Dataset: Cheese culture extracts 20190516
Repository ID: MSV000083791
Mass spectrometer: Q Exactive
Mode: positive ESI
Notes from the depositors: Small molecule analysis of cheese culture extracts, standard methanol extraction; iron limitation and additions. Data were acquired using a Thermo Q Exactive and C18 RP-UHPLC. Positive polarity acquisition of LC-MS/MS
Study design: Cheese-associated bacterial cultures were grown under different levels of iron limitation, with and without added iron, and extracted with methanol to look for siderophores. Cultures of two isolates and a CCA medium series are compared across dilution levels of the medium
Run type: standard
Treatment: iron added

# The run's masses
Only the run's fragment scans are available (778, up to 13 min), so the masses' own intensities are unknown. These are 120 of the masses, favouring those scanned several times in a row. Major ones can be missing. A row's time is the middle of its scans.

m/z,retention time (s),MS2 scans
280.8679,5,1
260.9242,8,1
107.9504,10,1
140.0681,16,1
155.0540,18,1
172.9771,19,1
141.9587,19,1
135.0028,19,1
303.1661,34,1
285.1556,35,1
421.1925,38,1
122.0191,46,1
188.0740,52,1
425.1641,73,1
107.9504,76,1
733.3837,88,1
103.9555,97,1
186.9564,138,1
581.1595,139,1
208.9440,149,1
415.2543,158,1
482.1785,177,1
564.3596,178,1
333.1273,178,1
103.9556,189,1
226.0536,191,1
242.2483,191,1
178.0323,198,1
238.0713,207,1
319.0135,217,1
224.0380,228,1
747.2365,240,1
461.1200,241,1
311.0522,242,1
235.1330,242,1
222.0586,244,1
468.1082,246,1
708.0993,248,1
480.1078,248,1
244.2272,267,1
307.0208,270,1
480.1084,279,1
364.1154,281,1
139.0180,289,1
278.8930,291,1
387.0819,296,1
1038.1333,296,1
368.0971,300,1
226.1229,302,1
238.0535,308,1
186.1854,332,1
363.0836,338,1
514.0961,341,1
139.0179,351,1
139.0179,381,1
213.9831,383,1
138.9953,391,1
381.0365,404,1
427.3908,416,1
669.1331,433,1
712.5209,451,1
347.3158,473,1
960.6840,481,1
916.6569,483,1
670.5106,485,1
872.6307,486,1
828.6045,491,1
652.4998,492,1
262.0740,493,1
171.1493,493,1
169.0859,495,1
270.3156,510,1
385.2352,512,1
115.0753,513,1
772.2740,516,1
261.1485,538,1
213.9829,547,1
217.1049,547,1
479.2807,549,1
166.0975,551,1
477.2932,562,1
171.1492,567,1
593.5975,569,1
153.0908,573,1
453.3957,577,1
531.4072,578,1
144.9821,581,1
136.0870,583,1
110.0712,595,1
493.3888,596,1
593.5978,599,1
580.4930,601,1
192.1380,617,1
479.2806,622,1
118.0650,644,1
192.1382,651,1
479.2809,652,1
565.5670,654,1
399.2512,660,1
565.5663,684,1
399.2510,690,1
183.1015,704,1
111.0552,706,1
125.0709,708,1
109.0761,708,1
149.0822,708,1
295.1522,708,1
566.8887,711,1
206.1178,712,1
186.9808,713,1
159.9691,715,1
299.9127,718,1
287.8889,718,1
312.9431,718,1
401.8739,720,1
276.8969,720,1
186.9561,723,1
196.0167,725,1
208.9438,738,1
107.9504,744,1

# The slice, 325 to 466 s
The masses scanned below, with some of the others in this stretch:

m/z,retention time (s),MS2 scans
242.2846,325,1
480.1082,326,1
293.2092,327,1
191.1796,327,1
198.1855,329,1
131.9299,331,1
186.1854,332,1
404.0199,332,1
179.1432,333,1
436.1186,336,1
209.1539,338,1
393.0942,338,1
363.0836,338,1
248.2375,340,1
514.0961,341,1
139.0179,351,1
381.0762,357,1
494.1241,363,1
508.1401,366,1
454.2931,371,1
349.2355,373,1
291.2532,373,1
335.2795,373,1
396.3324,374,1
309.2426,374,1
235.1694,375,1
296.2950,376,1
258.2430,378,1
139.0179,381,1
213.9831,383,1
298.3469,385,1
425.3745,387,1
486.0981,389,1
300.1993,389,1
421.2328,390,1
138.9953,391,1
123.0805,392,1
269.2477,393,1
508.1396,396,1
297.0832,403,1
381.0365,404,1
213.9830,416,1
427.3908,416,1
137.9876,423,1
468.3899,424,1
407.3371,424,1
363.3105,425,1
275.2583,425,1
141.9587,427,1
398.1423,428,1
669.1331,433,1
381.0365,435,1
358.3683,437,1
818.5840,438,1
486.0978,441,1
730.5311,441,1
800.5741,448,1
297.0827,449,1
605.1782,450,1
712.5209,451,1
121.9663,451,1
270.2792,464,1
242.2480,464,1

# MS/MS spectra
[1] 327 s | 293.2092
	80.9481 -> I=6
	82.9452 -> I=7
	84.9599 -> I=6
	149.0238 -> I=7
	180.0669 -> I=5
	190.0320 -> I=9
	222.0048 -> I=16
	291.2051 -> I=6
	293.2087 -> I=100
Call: Ion formula probably C16H30NaO3+. Another ion of the same compound would help confirm this.

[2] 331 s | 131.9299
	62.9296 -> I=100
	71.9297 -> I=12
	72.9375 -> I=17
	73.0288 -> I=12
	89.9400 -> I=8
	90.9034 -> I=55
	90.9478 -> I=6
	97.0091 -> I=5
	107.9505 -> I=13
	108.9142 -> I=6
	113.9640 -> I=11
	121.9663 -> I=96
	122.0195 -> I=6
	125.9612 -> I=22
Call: Reads as inorganic or metal-containing ion.

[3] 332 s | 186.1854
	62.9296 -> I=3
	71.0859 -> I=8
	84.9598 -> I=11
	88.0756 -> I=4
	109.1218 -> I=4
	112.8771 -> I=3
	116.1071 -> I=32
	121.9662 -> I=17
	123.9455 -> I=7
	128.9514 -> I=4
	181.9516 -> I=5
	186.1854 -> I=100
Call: Ion C11H24NO+, likely [M+H]+ of C11H23NO; structure open.

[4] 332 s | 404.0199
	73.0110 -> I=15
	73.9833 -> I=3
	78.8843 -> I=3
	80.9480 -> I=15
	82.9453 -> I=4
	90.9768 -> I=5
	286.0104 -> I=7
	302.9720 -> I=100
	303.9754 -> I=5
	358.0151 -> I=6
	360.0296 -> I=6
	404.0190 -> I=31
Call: Ion C17H14N3O3S3+, likely [M+H]+ of C17H13N3O3S3; structure open.
Candidates for C17H13N3O3S3 [M+H]+, with the chance of each: CC1(C(=O)O)CSC(c2csc(-c3csc(-c4ccccc4O)n3)n2)=N1 (in silico) 0.15 | other 0.85
Assigned peaks: 404.0190 = C17H14N3O3S3+ precursor | 360.0296 = C16H14N3OS3+ (loss of CO2) | 358.0151 = C16H12N3OS3+ (loss of CH2O2) | 302.9720 = C13H7N2OS3+ (loss of C4H7NO2) | 286.0104 = C13H8N3OS2+ (loss of C4H6O2S) | 73.0110 = C3H5S+

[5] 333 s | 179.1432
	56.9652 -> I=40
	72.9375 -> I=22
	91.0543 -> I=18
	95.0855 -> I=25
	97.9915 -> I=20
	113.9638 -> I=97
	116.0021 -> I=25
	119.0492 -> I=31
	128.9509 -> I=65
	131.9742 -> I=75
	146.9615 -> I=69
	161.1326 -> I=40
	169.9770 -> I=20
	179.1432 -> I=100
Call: Ion formula probably C12H19O+. Some main peaks are unassigned, so the spectrum may be mixed.

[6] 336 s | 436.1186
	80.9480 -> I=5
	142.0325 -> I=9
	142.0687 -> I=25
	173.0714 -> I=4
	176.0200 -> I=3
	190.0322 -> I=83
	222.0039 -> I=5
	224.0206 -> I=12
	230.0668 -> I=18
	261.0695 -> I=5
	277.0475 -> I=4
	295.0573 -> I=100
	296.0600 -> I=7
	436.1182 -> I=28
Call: Ion C20H26N3O2S3+, likely [M+H]+ of C20H25N3O2S3; structure open.
Candidates for C20H25N3O2S3 [M+H]+, with the chance of each: C=CC1(C)CSC(CC(O)C2CSC(C3CSC(c4ccccc4O)=N3)N2)=N1 (in silico) 0.13 | C=C1CSC(C(C)(C)C(O)C2CSC(C3CSC(c4ccccc4O)=N3)N2)=N1 (in silico) 0.05 | other 0.82
Assigned peaks: 436.1182 = C20H26N3O2S3+ precursor | 295.0573 = C13H15N2O2S2+ (loss of C7H11NS) | 277.0475 = C13H13N2OS2+ (loss of C7H13NOS) | 261.0695 = C13H13N2O2S+ (loss of C7H13NS2) | 230.0668 = C10H16NOS2+ | 224.0206 = C10H10NOS2+ | 222.0039 = C10H8NOS2+ | 190.0322 = C10H8NOS+ | 173.0714 = C10H9N2O+ | 142.0687 = C7H12NS+ | 142.0325 = C6H8NOS+

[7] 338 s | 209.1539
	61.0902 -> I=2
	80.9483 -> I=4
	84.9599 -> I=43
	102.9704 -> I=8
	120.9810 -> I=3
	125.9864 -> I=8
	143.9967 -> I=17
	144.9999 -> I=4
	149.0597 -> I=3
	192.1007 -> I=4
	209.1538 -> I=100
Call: The ion is C13H21O2+. This scan alone may not settle the call.

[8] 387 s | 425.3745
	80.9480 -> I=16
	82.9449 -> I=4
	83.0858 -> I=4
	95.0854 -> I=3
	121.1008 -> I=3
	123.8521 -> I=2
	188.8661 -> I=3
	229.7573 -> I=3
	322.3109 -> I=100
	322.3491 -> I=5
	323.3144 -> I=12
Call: [M+H]+ of C25H48N2O3; a weak lead is CCCCCCCCC=CCCCCCCCC(=O)NCCC[N+](C)(C)CC(=O)[O-] or something close to it.
Assigned peaks: 322.3491 = C22H44N+ (loss of C3H5NO3) | 322.3109 = C21H40NO+ (loss of C4H9NO2) | 83.0858 = C6H11+

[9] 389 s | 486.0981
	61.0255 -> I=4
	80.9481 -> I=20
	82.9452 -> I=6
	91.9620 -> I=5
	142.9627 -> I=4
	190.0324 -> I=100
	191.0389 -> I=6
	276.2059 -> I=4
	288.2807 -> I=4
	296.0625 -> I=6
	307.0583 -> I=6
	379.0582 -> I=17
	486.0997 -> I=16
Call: Ion formula probably C23H24N3O3S3+. This scan alone may not settle the call.
Assigned peaks: 486.0997 = C23H24N3O3S3+ precursor | 379.0582 = C20H15N2O2S2+ (loss of C3H9NOS) | 190.0324 = C10H8NOS+ | 142.9627 = C5H3OS2+ | 91.9620 = CH2NS2+

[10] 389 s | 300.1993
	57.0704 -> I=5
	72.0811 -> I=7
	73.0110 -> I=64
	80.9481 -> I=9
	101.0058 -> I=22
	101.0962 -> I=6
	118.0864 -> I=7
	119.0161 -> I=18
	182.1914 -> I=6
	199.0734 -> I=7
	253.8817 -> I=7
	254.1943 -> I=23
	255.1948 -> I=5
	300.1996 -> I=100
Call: Ion C16H30NO2S+, likely [M+H]+ of C16H29NO2S; structure open.
Candidates for C16H29NO2S [M+H]+, with the chance of each: CCCCCCCCCCCC1=NC(C)(C(=O)O)CS1 (in silico) 0.17 | other 0.83
Assigned peaks: 300.1996 = C16H30NO2S+ precursor | 254.1943 = C15H28NS+ (loss of CH2O2) | 182.1914 = C12H24N+ (loss of C4H6O2S) | 119.0161 = C4H7O2S+ (loss of C12H23N) | 118.0864 = C5H12NO2+ (loss of C11H18S) | 101.0962 = C6H13O+ (loss of C10H17NOS) | 101.0058 = C4H5OS+ (loss of C12H25NO) | 73.0110 = C3H5S+ | 72.0811 = C4H10N+ | 57.0704 = C4H9+

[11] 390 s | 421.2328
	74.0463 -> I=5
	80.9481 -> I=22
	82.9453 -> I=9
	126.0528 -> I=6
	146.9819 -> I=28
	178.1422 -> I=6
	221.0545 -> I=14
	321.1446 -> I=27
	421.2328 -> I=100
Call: Ion C18H39NaO7P+, likely [M+Na]+ of C18H39O7P; structure open. Likely class: Organic phosphoric acids and derivatives. This scan alone may not settle the call.
Candidates for C18H39O7P [M+Na]+, with the chance of each: Tri(butoxyethyl)phosphate, CCCCOCCOP(=O)(OCCOCCCC)OCCOCCCC 0.16 | other 0.84
Assigned peaks: 421.2328 = C18H39NaO7P+ precursor | 321.1446 = C12H27NaO6P+ (loss of C6H12O) | 221.0545 = C6H15NaO5P+ | 146.9819 = C2H5NaO4P+

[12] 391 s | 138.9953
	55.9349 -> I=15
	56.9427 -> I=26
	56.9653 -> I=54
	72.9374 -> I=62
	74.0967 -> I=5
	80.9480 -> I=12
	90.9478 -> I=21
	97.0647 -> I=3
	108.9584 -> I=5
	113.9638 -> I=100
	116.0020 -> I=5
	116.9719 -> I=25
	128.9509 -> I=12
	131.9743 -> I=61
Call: Reads as inorganic or metal-containing ion.

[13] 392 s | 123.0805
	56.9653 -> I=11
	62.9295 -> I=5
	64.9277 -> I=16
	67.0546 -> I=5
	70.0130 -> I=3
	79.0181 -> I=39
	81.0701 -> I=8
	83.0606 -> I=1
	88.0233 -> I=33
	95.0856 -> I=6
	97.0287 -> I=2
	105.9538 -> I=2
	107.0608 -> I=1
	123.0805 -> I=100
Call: Ion C8H11O+, likely [M+H]+ of C8H10O; structure open.

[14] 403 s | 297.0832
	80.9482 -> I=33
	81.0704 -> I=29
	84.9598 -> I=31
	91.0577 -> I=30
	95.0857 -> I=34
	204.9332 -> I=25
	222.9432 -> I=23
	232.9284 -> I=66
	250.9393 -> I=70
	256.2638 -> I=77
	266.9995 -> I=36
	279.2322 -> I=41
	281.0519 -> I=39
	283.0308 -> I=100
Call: Reads as metal adduct ion. This scan alone may not settle the call.

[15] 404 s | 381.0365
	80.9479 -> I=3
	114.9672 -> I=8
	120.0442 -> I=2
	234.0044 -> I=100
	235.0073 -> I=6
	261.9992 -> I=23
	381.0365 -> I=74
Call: Ion formula probably C19H13N2O3S2+.
Assigned peaks: 381.0365 = C19H13N2O3S2+ precursor | 261.9992 = C12H8NO2S2+ (loss of C7H5NO) | 234.0044 = C11H8NOS2+ (loss of C8H5NO2) | 114.9672 = C4H3S2+

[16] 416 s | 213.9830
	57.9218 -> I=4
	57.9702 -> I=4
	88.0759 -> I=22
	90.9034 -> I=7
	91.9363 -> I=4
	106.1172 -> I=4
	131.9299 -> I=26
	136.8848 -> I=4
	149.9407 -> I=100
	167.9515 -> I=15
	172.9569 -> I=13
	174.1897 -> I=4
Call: Reads as inorganic or metal-containing ion.

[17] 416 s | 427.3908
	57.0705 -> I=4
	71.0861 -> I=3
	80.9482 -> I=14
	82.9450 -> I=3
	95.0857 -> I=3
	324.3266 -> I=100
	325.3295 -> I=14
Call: [M+H]+ of C25H50N2O3; a weak lead is carboxymethyl-dimethyl-[3-(octadecanoylamino)propyl]azanium, CCCCCCCCCCCCCCCCCC(=O)NCCC[N+](C)(C)CC(=O)[O-] or something close to it.
Assigned peaks: 324.3266 = C21H42NO+ (loss of C4H9NO2)

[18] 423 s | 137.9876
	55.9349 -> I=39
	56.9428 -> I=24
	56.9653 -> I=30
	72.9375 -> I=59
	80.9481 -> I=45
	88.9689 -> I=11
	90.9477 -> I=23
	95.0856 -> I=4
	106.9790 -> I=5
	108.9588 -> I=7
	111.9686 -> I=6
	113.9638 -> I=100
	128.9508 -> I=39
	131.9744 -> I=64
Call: Reads as inorganic or metal-containing ion.

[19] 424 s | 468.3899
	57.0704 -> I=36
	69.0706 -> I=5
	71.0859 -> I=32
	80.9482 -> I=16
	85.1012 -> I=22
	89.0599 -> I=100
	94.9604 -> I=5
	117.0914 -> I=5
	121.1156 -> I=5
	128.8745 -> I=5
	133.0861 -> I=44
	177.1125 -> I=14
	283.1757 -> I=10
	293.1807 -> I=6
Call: [M+NH4]+ of C24H50O7; a weak lead is Hexaethylene glycol monododecyl ether, CCCCCCCCCCCCOCCOCCOCCOCCOCCOCCO or something close to it. Likely class: Organooxygen compounds.
Candidates for C24H50O7 [M+NH4]+, with the chance of each: Hexaethylene glycol monododecyl ether, CCCCCCCCCCCCOCCOCCOCCOCCOCCOCCO 0.33 | other 0.67
Assigned peaks: 283.1757 = C12H27O7+ (loss of C12H27N) | 117.0914 = C6H13O2+ | 85.1012 = C6H13+ | 71.0859 = C5H11+ | 69.0706 = C5H9+ | 57.0704 = C4H9+

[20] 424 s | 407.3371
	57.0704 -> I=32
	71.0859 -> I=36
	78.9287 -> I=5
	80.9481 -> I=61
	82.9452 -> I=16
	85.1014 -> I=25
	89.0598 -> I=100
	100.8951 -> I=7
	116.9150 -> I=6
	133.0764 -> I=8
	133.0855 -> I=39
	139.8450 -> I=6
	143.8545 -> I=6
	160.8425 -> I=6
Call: Ion formula probably C22H47O6+. Another ion of the same compound would help confirm this.
Assigned peaks: 85.1014 = C6H13+ | 71.0859 = C5H11+ | 57.0704 = C4H9+

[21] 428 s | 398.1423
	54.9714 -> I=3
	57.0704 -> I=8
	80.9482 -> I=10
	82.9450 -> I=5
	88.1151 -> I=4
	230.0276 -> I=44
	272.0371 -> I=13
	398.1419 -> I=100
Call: Ion formula probably C22H24NO4S+.
Assigned peaks: 398.1419 = C22H24NO4S+ precursor | 272.0371 = C14H10NO3S+ (loss of C8H14O) | 230.0276 = C12H8NO2S+ (loss of C10H16O2) | 57.0704 = C4H9+

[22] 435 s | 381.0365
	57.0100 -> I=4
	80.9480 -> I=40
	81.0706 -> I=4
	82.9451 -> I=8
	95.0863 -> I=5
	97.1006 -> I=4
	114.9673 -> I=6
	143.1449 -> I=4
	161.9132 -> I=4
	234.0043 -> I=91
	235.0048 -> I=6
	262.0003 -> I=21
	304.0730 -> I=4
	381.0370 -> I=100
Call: Ion formula probably C19H13N2O3S2+.
Assigned peaks: 381.0370 = C19H13N2O3S2+ precursor | 262.0003 = C12H8NO2S2+ (loss of C7H5NO) | 234.0043 = C11H8NOS2+ (loss of C8H5NO2) | 114.9673 = C4H3S2+

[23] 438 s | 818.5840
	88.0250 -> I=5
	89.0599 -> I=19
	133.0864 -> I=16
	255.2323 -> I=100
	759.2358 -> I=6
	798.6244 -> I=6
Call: [M+NH4]+ of C40H80O15; probably CCCCCCCCCCCCCC(=O)OCCOCCOCCOCCOCCOCCOCCOCCOCCOCCOCCOCCOCCO or a near isomer. Likely class: Fatty Acyls.
Assigned peaks: 255.2323 = C16H31O2+ | 133.0864 = C6H13O3+ | 89.0599 = C4H9O2+

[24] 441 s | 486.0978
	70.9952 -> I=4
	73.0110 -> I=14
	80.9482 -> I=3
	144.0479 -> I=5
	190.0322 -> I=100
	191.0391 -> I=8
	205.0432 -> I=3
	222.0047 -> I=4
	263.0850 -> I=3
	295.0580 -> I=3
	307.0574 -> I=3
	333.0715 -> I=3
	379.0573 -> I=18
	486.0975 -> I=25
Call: Ion C23H24N3O3S3+, likely [M+H]+ of C23H23N3O3S3; structure open.
Assigned peaks: 486.0975 = C23H24N3O3S3+ precursor | 379.0573 = C20H15N2O2S2+ (loss of C3H9NOS) | 190.0322 = C10H8NOS+ | 144.0479 = C6H10NOS+ | 73.0110 = C3H5S+

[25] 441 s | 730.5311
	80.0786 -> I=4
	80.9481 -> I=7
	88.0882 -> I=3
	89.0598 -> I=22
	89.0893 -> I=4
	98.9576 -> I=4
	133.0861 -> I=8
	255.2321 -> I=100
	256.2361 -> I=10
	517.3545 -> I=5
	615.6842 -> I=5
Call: [M+NH4]+ of C36H72O13; probably CCCCCCCCCCCCCC(=O)OCCOCCOCCOCCOCCOCCOCCOCCOCCOCCOCCO or a near isomer. Likely class: Fatty Acyls.
Assigned peaks: 255.2321 = C16H31O2+ | 133.0861 = C6H13O3+ | 89.0598 = C4H9O2+

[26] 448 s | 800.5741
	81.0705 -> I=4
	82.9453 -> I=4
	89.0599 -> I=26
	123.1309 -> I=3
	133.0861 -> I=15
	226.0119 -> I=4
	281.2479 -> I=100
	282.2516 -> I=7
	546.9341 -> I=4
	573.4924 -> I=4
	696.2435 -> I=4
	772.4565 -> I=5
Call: Ion C40H82NO14+, likely [M+NH4]+ of C40H78O14; structure open.
Candidates for C40H78O14 [M+NH4]+, with the chance of each: CCCCCCC=CCCCCCCCC(=O)OCCOCCOCCOCCOCCOCCOCCOCCOCCOCCOCCOCCO (in silico) 0.13 | CCCCCCC(O)CC=CCCCCCCCC(=O)OCCOCCOCCOCCOCCOCCOCCOCCOCCOCCOCCO (in silico) 0.04 | other 0.83
Assigned peaks: 281.2479 = C18H33O2+ | 133.0861 = C6H13O3+ | 89.0599 = C4H9O2+ | 81.0705 = C6H9+

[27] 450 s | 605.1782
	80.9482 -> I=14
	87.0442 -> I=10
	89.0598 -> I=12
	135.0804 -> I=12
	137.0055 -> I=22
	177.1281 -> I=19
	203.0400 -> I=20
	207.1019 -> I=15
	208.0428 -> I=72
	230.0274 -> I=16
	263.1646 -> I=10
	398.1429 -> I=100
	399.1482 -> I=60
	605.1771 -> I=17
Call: No confident match or formula.

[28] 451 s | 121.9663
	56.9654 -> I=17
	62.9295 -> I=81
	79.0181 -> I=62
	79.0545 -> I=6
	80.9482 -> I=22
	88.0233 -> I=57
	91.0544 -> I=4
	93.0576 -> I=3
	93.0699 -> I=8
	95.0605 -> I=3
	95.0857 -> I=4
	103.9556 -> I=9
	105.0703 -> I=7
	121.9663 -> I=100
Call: Neutral losses: H2O to 103.9556.

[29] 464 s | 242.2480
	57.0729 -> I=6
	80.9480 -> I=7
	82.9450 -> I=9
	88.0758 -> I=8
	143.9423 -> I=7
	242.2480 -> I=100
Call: Ion formula probably C15H32NO+.

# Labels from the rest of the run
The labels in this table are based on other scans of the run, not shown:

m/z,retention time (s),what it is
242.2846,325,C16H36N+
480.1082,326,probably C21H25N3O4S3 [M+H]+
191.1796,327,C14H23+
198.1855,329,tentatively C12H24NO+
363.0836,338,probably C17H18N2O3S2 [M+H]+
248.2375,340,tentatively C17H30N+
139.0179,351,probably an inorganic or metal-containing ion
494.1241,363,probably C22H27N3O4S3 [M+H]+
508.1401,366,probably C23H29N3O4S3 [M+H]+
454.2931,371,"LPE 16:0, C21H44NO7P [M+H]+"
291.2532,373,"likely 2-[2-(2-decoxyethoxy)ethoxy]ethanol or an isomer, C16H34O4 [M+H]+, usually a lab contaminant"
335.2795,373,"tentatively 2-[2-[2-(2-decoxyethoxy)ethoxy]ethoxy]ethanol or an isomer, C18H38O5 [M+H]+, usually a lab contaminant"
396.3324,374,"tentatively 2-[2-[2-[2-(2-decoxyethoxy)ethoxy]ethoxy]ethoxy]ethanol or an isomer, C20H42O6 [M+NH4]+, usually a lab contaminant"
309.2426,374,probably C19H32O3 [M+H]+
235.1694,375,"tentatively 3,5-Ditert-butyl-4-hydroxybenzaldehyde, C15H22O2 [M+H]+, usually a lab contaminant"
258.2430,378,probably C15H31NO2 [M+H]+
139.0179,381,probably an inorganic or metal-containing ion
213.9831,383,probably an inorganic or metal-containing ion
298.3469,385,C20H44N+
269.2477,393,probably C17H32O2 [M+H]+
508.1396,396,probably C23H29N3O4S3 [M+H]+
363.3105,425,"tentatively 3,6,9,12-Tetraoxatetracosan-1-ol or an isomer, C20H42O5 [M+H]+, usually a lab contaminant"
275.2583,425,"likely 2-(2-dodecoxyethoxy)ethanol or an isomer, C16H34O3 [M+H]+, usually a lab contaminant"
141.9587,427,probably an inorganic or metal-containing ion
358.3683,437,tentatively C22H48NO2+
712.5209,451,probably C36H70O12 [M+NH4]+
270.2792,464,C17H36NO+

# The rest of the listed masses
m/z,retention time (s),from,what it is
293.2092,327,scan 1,tentatively C16H30NaO3+
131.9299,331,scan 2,probably an inorganic or metal-containing ion
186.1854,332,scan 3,probably C11H23NO [M+H]+
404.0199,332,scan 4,probably C17H13N3O3S3 [M+H]+
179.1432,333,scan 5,tentatively C12H19O+ (the spectrum may be mixed)
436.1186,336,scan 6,probably C20H25N3O2S3 [M+H]+
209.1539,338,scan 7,probably C13H21O2+
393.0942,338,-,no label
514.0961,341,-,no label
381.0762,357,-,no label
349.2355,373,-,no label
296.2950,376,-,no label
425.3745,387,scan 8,"tentatively CCCCCCCCC=CCCCCCCCC(=O)NCCC[N+](C)(C)CC(=O)[O-] or an isomer, C25H48N2O3 [M+H]+, usually a lab contaminant"
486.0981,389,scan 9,tentatively C23H24N3O3S3+
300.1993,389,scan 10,probably C16H29NO2S [M+H]+
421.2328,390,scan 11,probably C18H39O7P [M+Na]+
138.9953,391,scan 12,probably an inorganic or metal-containing ion
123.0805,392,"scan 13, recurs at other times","probably C8H10O [M+H]+ (perhaps background, or a peak's tail)"
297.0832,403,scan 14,probably a metal adduct ion
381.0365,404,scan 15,tentatively C19H13N2O3S2+
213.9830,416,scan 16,probably an inorganic or metal-containing ion
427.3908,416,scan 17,"tentatively carboxymethyl-dimethyl-[3-(octadecanoylamino)propyl]azanium or an isomer, C25H50N2O3 [M+H]+, usually a lab contaminant"
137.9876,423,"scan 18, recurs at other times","probably an inorganic or metal-containing ion (perhaps background, or a peak's tail)"
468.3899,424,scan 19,"tentatively Hexaethylene glycol monododecyl ether or an isomer, C24H50O7 [M+NH4]+, usually a lab contaminant"
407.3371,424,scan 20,tentatively C22H47O6+
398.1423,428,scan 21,tentatively C22H24NO4S+
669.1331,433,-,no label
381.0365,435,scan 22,tentatively C19H13N2O3S2+
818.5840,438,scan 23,"likely CCCCCCCCCCCCCC(=O)OCCOCCOCCOCCOCCOCCOCCOCCOCCOCCOCCOCCOCCO or an isomer, C40H80O15 [M+NH4]+, usually a lab contaminant"
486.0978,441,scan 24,probably C23H23N3O3S3 [M+H]+
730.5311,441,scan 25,"likely CCCCCCCCCCCCCC(=O)OCCOCCOCCOCCOCCOCCOCCOCCOCCOCCOCCO or an isomer, C36H72O13 [M+NH4]+, usually a lab contaminant"
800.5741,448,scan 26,probably C40H78O14 [M+NH4]+
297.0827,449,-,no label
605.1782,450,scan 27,no label
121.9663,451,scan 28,no label
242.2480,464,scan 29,tentatively C15H32NO+